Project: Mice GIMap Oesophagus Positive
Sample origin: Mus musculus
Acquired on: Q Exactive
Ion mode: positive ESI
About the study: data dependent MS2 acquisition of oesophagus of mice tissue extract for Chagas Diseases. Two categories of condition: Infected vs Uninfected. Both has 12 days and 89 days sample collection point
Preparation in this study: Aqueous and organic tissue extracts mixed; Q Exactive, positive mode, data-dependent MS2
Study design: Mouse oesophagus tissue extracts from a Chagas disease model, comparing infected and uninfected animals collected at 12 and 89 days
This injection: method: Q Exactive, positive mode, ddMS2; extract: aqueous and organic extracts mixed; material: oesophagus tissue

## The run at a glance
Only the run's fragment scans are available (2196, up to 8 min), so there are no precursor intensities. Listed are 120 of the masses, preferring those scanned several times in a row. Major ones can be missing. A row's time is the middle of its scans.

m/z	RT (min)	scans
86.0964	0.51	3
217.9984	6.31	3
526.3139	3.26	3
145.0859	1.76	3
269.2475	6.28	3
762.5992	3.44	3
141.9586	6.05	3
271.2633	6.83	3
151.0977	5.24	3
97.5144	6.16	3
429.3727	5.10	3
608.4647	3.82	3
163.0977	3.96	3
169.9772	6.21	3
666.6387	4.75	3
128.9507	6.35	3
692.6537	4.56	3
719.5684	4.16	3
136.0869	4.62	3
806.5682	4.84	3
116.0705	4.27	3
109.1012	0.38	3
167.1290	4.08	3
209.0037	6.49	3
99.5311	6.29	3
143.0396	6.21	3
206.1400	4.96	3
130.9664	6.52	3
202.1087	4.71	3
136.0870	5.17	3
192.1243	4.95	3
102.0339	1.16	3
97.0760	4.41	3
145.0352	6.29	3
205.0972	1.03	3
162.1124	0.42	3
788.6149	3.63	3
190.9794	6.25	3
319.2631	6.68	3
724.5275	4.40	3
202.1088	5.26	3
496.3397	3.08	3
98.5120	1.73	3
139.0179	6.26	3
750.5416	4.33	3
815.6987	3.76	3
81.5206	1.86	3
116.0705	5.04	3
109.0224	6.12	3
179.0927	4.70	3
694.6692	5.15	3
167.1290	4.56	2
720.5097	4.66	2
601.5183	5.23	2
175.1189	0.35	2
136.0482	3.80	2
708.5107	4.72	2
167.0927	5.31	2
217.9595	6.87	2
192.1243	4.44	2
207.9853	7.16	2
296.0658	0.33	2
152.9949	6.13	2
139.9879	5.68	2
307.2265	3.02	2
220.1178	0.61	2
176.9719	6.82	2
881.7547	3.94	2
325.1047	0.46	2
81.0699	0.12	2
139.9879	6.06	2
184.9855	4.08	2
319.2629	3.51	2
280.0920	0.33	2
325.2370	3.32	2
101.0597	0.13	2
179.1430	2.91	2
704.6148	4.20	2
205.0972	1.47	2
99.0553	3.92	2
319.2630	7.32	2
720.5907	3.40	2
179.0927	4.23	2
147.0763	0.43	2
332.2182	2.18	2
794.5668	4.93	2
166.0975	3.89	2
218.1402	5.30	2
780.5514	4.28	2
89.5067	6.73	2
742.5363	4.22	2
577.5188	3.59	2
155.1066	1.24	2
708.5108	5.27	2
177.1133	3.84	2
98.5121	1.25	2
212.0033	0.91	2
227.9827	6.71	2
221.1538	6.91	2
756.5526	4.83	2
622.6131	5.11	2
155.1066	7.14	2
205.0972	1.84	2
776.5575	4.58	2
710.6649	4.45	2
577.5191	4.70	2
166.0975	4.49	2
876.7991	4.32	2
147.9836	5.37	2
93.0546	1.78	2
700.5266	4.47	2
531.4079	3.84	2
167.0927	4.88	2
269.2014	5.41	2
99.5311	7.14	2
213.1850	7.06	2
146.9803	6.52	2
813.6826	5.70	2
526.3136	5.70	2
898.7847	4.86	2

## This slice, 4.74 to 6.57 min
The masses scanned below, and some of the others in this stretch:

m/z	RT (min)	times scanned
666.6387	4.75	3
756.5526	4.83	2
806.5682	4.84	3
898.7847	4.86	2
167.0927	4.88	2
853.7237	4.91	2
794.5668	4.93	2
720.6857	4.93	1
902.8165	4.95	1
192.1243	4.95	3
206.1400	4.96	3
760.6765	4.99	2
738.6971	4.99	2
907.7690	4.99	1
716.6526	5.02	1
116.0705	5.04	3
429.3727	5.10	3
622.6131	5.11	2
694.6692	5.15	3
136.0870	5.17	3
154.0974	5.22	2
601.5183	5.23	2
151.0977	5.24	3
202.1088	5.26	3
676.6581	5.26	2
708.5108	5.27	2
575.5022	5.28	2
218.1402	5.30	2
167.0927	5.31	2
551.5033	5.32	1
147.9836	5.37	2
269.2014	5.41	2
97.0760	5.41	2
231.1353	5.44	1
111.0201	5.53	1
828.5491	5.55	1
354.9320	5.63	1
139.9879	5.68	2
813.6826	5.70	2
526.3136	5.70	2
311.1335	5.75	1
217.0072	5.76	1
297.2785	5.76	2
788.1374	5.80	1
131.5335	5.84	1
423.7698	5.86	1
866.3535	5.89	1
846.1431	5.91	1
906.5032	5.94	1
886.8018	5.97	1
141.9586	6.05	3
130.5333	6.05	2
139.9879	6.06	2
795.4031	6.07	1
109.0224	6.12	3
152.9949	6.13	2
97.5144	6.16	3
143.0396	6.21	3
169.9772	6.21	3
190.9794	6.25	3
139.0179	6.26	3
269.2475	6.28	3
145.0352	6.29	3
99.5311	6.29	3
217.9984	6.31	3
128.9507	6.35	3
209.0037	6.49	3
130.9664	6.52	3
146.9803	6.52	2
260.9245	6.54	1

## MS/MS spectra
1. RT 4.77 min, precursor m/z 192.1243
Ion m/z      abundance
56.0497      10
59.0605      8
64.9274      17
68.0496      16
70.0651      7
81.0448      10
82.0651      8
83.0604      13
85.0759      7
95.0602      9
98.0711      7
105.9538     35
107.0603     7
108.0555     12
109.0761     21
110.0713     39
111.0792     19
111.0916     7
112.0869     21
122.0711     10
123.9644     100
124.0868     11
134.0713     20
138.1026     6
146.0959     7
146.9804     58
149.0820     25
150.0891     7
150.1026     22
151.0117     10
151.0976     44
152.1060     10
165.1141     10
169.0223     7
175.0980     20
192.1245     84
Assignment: Best ion formula, uncertain: C9H14N5+.
Assigned peaks:
56.0497 C3H6N+
59.0605 C2H7N2+
68.0496 C4H6N+
70.0651 C4H8N+
81.0448 C4H5N2+
82.0651 C5H8N+
83.0604 C4H7N2+
85.0759 C4H9N2+
95.0602 C5H7N2+ (C4H7N3 lost)
98.0711 C4H8N3+ (C5H6N2 lost)
107.0603 C6H7N2+ (C3H7N3 lost)
108.0555 C5H6N3+ (C4H8N2 lost)
109.0761 C6H9N2+ (C3H5N3 lost)
110.0713 C5H8N3+ (C4H6N2 lost)
111.0916 C6H11N2+ (C3H3N3 lost)
112.0869 C5H10N3+ (C4H4N2 lost)
122.0711 C6H8N3+ (C3H6N2 lost)
124.0868 C6H10N3+ (C3H4N2 lost)
134.0713 C7H8N3+ (C2H6N2 lost)
138.1026 C7H12N3+ (C2H2N2 lost)
149.0820 C7H9N4+ (C2H5N lost)
150.1026 C8H12N3+ (CH2N2 lost)
151.0976 C7H11N4+ (C2H3N lost)
165.1141 C8H13N4+ (HCN lost)
175.0980 C9H11N4+ (NH3 lost)
192.1245 C9H14N5+ precursor

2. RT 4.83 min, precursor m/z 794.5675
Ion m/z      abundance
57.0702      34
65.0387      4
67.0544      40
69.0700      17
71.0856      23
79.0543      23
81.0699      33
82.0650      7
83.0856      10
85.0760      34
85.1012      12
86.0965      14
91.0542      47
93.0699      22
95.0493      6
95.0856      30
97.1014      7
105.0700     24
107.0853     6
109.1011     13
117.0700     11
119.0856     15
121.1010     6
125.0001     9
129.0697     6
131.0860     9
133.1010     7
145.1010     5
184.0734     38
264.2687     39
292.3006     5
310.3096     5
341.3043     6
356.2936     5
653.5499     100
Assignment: Ion formula C45H81NO8P+; adduct and structure open.
Assigned peaks:
57.0702 C4H9+
65.0387 C5H5+
67.0544 C5H7+
69.0700 C5H9+
71.0856 C5H11+
79.0543 C6H7+
81.0699 C6H9+
82.0650 C5H8N+
83.0856 C6H11+
85.1012 C6H13+
86.0965 C5H12N+
91.0542 C7H7+
93.0699 C7H9+
95.0493 C6H7O+
95.0856 C7H11+
97.1014 C7H13+
105.0700 C8H9+
107.0853 C8H11+
109.1011 C8H13+
117.0700 C9H9+
119.0856 C9H11+
121.1010 C9H13+
125.0001 C2H6O4P+
129.0697 C10H9+
131.0860 C10H11+
133.1010 C10H13+
145.1010 C11H13+
184.0734 C5H15NO4P+
264.2687 C18H34N+
292.3006 C20H38N+
310.3096 C20H40NO+
341.3043 C21H41O3+
356.2936 C24H38NO+
653.5499 C43H73O4+

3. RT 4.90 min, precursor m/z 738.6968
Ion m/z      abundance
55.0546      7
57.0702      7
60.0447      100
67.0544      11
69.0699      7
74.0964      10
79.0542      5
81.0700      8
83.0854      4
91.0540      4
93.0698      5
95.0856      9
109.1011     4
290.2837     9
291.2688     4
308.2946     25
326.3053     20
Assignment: Ion formula C46H92NO5+; adduct and structure open. Class: Sphingolipids.
Assigned peaks:
55.0546 C4H7+
57.0702 C4H9+
60.0447 C2H6NO+
67.0544 C5H7+
69.0699 C5H9+
74.0964 C4H12N+
79.0542 C6H7+
81.0700 C6H9+
83.0854 C6H11+
91.0540 C7H7+
93.0698 C7H9+
95.0856 C7H11+
109.1011 C8H13+
290.2837 C20H36N+
291.2688 C20H35O+
308.2946 C20H38NO+
326.3053 C20H40NO2+

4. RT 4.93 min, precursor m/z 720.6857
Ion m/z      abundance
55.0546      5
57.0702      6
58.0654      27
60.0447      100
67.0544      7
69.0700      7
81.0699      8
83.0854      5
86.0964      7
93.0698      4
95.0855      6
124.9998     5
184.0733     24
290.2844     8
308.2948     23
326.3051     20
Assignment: Best ion formula, uncertain: C46H90NO4+. This ion alone may not settle the call.
Assigned peaks:
55.0546 C4H7+
57.0702 C4H9+
58.0654 C3H8N+
60.0447 C2H6NO+
67.0544 C5H7+
69.0700 C5H9+
81.0699 C6H9+
83.0854 C6H11+
86.0964 C5H12N+
93.0698 C7H9+
95.0855 C7H11+
290.2844 C20H36N+
308.2948 C20H38NO+
326.3051 C20H40NO2+

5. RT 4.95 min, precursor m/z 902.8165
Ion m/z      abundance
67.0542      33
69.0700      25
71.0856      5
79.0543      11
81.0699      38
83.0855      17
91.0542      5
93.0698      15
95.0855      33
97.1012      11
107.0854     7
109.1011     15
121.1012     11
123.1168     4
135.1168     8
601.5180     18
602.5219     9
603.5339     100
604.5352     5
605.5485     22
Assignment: Lipid: TG 54:3 (C57H104O6, [M+NH4]+). Sum composition; the individual chains are not resolved.
Assigned peaks:
67.0542 C5H7+
69.0700 C5H9+
71.0856 C5H11+
79.0543 C6H7+
81.0699 C6H9+
83.0855 C6H11+
91.0542 C7H7+
93.0698 C7H9+
95.0855 C7H11+
97.1012 C7H13+
107.0854 C8H11+
109.1011 C8H13+
121.1012 C9H13+
123.1168 C9H15+
135.1168 C10H15+
601.5180 C39H69O4+
603.5339 C39H71O4+
605.5485 C39H73O4+

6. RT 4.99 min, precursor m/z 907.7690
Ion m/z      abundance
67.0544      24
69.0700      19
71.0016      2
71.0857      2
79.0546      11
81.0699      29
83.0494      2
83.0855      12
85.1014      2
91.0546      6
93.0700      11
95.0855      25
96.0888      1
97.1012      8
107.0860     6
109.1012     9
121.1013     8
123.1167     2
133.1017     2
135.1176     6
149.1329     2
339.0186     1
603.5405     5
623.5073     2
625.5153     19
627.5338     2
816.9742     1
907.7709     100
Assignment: Comes out with scan 5, and together they fit one molecule, C57H104O6, as [M+NH4]+ there and [M+Na]+ here. The ion is then C57H104NaO6+.
Assigned peaks:
67.0544 C5H7+
69.0700 C5H9+
71.0857 C5H11+
79.0546 C6H7+
81.0699 C6H9+
83.0494 C5H7O+
83.0855 C6H11+
85.1014 C6H13+
91.0546 C7H7+
93.0700 C7H9+
95.0855 C7H11+
97.1012 C7H13+
107.0860 C8H11+
109.1012 C8H13+
121.1013 C9H13+
123.1167 C9H15+
133.1017 C10H13+
135.1176 C10H15+
149.1329 C11H17+
625.5153 C39H70NaO4+
907.7709 C57H104NaO6+ precursor

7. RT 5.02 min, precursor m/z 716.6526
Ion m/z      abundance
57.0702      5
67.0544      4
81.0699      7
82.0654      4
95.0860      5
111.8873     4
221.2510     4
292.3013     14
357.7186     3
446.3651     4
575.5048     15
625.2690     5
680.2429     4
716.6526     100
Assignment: Ion formula C44H87NNaO4+; adduct and structure open. This ion alone may not settle the call.

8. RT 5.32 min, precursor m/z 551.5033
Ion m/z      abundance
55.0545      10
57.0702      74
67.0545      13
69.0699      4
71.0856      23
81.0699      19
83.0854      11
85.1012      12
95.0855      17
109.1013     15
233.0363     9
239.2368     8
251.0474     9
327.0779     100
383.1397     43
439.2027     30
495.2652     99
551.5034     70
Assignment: Ion formula C35H67O4+; adduct and structure open. A better scan would help confirm this.

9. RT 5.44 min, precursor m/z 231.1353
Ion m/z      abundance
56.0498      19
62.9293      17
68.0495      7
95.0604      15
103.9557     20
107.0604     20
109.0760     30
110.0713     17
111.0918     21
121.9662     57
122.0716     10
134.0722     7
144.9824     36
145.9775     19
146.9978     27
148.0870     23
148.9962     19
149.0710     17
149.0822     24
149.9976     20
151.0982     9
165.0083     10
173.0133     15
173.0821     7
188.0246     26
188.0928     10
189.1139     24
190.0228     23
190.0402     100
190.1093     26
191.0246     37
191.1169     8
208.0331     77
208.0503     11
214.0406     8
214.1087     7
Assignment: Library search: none. Formula: undetermined. Fragments with one fitting formula: 173.0821 C9H9N4+, 151.0982 C7H11N4+, 149.0822 C7H9N4+, 148.0870 C8H10N3+, 122.0716 C6H8N3+, 111.0918 C6H11N2+, 110.0713 C5H8N3+, 109.0760 C6H9N2+, 95.0604 C5H7N2+, 68.0495 C4H6N+, 56.0498 C3H6N+.

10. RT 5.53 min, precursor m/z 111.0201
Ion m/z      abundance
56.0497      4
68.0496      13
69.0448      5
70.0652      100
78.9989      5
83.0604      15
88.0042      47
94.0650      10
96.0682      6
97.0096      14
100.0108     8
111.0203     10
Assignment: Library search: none. Formula: undetermined.

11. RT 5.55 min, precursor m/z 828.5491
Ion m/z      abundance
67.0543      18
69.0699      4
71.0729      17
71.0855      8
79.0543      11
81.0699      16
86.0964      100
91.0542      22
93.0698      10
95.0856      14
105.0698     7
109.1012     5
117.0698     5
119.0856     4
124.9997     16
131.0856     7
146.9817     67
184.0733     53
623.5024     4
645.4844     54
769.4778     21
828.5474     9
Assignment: Ion C46H80NNaO8P+, likely [M+Na]+ of C46H80NO8P; structure open. Class: Glycerophospholipids.
Assigned peaks:
67.0543 C5H7+
69.0699 C5H9+
71.0855 C5H11+
79.0543 C6H7+
81.0699 C6H9+
86.0964 C5H12N+
91.0542 C7H7+
93.0698 C7H9+
95.0856 C7H11+
105.0698 C8H9+
109.1012 C8H13+
117.0698 C9H9+
119.0856 C9H11+
131.0856 C10H11+
146.9817 C2H5NaO4P+
769.4778 C43H71NaO8P+ (C3H9N lost)
828.5474 C46H80NNaO8P+ precursor

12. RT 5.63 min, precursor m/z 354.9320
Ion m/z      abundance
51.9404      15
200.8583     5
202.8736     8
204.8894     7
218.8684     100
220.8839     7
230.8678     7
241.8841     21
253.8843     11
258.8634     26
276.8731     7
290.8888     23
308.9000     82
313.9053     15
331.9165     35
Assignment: Reads as inorganic or metal-containing ion.

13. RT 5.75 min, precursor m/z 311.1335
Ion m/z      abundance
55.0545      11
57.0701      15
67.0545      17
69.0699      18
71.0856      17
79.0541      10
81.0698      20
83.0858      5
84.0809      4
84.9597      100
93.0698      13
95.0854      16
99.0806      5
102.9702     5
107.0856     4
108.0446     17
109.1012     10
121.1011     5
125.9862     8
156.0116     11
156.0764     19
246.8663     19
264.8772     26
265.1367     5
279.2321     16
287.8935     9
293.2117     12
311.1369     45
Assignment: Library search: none. Formula: undetermined. Fragments with one fitting formula: 156.0764 C6H10N3O2+, 109.1012 C8H13+, 108.0446 C6H6NO+, 99.0806 C6H11O+, 95.0854 C7H11+, 93.0698 C7H9+, 83.0858 C6H11+, 81.0698 C6H9+, 79.0541 C6H7+, 71.0856 C5H11+, 69.0699 C5H9+, 67.0545 C5H7+, 57.0701 C4H9+, 55.0545 C4H7+.

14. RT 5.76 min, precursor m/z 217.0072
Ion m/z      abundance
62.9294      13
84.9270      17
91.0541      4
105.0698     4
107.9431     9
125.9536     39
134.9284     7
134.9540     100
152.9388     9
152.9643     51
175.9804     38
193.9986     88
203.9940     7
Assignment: Reads as inorganic or metal-containing ion.

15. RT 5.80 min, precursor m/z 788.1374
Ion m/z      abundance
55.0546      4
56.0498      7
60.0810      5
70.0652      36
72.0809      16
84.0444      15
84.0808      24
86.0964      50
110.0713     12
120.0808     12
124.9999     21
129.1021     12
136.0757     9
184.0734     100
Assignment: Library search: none. Formula: undetermined. Fragments with one fitting formula: 136.0757 C8H10NO+, 129.1021 C6H13N2O+, 120.0808 C8H10N+, 110.0713 C5H8N3+, 86.0964 C5H12N+, 84.0808 C5H10N+, 84.0444 C4H6NO+, 72.0809 C4H10N+, 70.0652 C4H8N+, 60.0810 C3H10N+, 56.0498 C3H6N+.

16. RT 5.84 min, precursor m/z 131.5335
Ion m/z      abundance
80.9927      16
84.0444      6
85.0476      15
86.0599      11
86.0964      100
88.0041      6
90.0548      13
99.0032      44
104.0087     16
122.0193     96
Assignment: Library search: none. Formula: undetermined.

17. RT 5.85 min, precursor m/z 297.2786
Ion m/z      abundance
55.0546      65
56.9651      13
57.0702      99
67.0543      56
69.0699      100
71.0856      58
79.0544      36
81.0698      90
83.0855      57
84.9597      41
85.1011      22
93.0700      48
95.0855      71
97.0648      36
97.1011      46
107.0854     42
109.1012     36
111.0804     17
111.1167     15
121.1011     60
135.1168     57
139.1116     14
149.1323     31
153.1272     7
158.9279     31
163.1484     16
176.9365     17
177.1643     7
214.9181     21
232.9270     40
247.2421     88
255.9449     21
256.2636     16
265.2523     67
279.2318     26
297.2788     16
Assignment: Tentatively the lipid FA 18:1 methyl ester (C19H36O2, [M+H]+).
Assigned peaks:
55.0546 C4H7+
57.0702 C4H9+
67.0543 C5H7+
69.0699 C5H9+
71.0856 C5H11+
79.0544 C6H7+
81.0698 C6H9+
83.0855 C6H11+
85.1011 C6H13+
93.0700 C7H9+
95.0855 C7H11+
97.0648 C6H9O+
97.1011 C7H13+
107.0854 C8H11+
109.1012 C8H13+
111.0804 C7H11O+
111.1167 C8H15+
121.1011 C9H13+
135.1168 C10H15+
139.1116 C9H15O+
149.1323 C11H17+
153.1272 C10H17O+
163.1484 C12H19+
247.2421 C18H31+
265.2523 C18H33O+ (CH4O lost)
297.2788 C19H37O2+ precursor

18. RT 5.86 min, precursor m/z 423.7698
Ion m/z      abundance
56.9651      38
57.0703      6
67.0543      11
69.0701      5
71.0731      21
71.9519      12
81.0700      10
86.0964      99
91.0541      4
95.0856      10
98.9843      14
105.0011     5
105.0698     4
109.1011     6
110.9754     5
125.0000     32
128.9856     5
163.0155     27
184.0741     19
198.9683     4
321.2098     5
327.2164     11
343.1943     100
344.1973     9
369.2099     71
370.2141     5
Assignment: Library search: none. Formula: undetermined. Fragments with one fitting formula: 109.1011 C8H13+, 95.0856 C7H11+, 86.0964 C5H12N+, 81.0700 C6H9+, 67.0543 C5H7+, 57.0703 C4H9+.

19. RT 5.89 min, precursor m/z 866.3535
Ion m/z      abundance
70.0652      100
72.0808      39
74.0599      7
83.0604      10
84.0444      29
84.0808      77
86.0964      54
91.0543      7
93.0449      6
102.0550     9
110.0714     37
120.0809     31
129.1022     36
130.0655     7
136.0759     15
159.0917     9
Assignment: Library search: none. Formula: undetermined. Fragments with one fitting formula: 159.0917 C10H11N2+, 136.0759 C8H10NO+, 130.0655 C9H8N+, 129.1022 C6H13N2O+, 120.0809 C8H10N+, 110.0714 C5H8N3+, 102.0550 C4H8NO2+, 93.0449 C5H5N2+, 91.0543 C7H7+, 86.0964 C5H12N+, 84.0808 C5H10N+, 84.0444 C4H6NO+, 83.0604 C4H7N2+, 74.0599 C3H8NO+, 72.0808 C4H10N+, 70.0652 C4H8N+.

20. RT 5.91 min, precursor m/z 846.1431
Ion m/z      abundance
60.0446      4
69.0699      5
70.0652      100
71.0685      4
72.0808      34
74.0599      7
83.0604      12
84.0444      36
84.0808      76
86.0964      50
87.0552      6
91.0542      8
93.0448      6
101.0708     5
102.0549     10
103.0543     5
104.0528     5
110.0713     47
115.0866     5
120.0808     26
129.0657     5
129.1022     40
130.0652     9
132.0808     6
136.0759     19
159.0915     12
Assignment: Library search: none. Formula: undetermined. Fragments with one fitting formula: 159.0915 C10H11N2+, 136.0759 C8H10NO+, 132.0808 C9H10N+, 130.0652 C9H8N+, 129.1022 C6H13N2O+, 120.0808 C8H10N+, 110.0713 C5H8N3+, 103.0543 C8H7+, 102.0549 C4H8NO2+, 93.0448 C5H5N2+, 91.0542 C7H7+, 87.0552 C3H7N2O+, 86.0964 C5H12N+, 84.0808 C5H10N+, 84.0444 C4H6NO+, 83.0604 C4H7N2+, 74.0599 C3H8NO+, 72.0808 C4H10N+, 70.0652 C4H8N+, 69.0699 C5H9+.

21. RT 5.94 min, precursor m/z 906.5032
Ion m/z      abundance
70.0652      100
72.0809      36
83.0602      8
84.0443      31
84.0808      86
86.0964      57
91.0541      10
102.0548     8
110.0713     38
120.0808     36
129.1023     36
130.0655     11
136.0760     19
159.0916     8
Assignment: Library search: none. Formula: undetermined. Fragments with one fitting formula: 159.0916 C10H11N2+, 136.0760 C8H10NO+, 130.0655 C9H8N+, 129.1023 C6H13N2O+, 120.0808 C8H10N+, 110.0713 C5H8N3+, 102.0548 C4H8NO2+, 91.0541 C7H7+, 86.0964 C5H12N+, 84.0808 C5H10N+, 84.0443 C4H6NO+, 83.0602 C4H7N2+, 72.0809 C4H10N+, 70.0652 C4H8N+.

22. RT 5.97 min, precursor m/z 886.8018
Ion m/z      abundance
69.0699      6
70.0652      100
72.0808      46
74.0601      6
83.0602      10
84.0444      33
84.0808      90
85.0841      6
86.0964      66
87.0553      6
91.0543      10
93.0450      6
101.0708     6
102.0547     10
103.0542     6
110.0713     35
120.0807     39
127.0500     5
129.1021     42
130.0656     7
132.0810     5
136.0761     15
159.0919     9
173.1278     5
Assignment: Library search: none. Formula: undetermined. Fragments with one fitting formula: 159.0919 C10H11N2+, 136.0761 C8H10NO+, 132.0810 C9H10N+, 130.0656 C9H8N+, 129.1021 C6H13N2O+, 127.0500 C5H7N2O2+, 120.0807 C8H10N+, 110.0713 C5H8N3+, 103.0542 C8H7+, 102.0547 C4H8NO2+, 101.0708 C4H9N2O+, 93.0450 C5H5N2+, 91.0543 C7H7+, 87.0553 C3H7N2O+, 86.0964 C5H12N+, 84.0808 C5H10N+, 84.0444 C4H6NO+, 83.0602 C4H7N2+, 74.0601 C3H8NO+, 72.0808 C4H10N+, 70.0652 C4H8N+, 69.0699 C5H9+.

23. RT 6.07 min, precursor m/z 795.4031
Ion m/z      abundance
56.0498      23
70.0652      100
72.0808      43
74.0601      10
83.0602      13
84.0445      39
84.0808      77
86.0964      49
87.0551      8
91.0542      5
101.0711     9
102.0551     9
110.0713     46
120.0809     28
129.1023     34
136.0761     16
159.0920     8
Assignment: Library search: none. Formula: undetermined. Fragments with one fitting formula: 159.0920 C10H11N2+, 136.0761 C8H10NO+, 129.1023 C6H13N2O+, 120.0809 C8H10N+, 110.0713 C5H8N3+, 102.0551 C4H8NO2+, 101.0711 C4H9N2O+, 91.0542 C7H7+, 87.0551 C3H7N2O+, 86.0964 C5H12N+, 84.0808 C5H10N+, 84.0445 C4H6NO+, 83.0602 C4H7N2+, 74.0601 C3H8NO+, 72.0808 C4H10N+, 70.0652 C4H8N+, 56.0498 C3H6N+.

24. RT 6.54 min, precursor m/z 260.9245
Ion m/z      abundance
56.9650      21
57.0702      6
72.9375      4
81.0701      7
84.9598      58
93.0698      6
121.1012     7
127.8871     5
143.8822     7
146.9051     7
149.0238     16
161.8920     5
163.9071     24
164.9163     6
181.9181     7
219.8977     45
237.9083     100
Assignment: Reads as inorganic or metal-containing ion.

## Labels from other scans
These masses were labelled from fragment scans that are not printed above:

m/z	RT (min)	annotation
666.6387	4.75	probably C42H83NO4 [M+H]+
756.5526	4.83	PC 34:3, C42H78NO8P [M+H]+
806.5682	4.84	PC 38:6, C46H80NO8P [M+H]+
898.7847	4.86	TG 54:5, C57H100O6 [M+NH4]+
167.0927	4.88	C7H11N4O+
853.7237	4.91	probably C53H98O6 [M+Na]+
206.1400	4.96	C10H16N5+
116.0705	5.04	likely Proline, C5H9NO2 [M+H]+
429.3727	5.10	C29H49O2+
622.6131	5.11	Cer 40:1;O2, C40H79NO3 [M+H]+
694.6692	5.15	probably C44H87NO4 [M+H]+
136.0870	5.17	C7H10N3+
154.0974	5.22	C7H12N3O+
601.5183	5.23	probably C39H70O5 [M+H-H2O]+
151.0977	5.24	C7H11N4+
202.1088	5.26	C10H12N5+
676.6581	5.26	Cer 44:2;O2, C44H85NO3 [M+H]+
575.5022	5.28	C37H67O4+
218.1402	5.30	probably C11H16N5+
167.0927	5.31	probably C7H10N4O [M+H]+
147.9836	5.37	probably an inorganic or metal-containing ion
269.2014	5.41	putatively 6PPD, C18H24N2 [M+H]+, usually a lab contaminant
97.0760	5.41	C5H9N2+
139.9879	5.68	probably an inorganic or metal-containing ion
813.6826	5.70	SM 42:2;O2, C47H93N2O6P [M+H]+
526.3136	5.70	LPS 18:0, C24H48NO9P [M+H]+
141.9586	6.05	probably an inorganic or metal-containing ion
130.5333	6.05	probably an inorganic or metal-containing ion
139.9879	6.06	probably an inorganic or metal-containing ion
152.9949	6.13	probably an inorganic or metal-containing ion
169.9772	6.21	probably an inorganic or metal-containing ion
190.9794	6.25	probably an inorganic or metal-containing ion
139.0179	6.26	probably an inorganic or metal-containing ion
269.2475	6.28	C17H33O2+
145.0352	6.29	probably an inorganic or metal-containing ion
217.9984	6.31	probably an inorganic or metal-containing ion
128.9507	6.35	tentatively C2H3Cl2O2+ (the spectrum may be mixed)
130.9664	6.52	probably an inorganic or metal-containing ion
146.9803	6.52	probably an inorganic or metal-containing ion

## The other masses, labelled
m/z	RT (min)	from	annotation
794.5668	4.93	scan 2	C45H81NO8P+
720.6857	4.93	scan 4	tentatively C46H90NO4+
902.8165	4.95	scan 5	TG 54:3, C57H104O6 [M+NH4]+
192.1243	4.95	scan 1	tentatively C9H14N5+
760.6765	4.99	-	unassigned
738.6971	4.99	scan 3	C46H92NO5+
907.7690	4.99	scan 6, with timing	probably [M+Na]+ of the molecule that gives 902.8165 (TG 54:3)
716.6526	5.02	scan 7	probably C44H87NNaO4+
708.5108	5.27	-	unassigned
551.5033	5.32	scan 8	probably C35H67O4+
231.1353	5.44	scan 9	unassigned
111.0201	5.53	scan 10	unassigned
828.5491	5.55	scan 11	probably C46H80NO8P [M+Na]+
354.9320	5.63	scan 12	probably an inorganic or metal-containing ion
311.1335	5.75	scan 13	unassigned
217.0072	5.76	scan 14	probably an inorganic or metal-containing ion
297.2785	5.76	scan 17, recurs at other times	tentatively FA 18:1 methyl ester, C19H36O2 [M+H]+ (perhaps background, or a peak's tail)
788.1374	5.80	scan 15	unassigned
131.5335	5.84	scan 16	unassigned
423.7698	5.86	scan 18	unassigned
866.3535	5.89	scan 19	unassigned
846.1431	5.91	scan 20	unassigned
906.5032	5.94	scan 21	unassigned
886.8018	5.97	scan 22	unassigned
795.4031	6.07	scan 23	unassigned
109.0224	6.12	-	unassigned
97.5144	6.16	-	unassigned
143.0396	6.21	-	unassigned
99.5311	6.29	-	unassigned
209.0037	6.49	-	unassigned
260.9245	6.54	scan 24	probably an inorganic or metal-containing ion

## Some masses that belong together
- At 4.95 min, 2 masses probably come from one molecule, TG 54:3 (C57H104O6): 902.8165 [M+NH4]+ and 907.7690 [M+Na]+.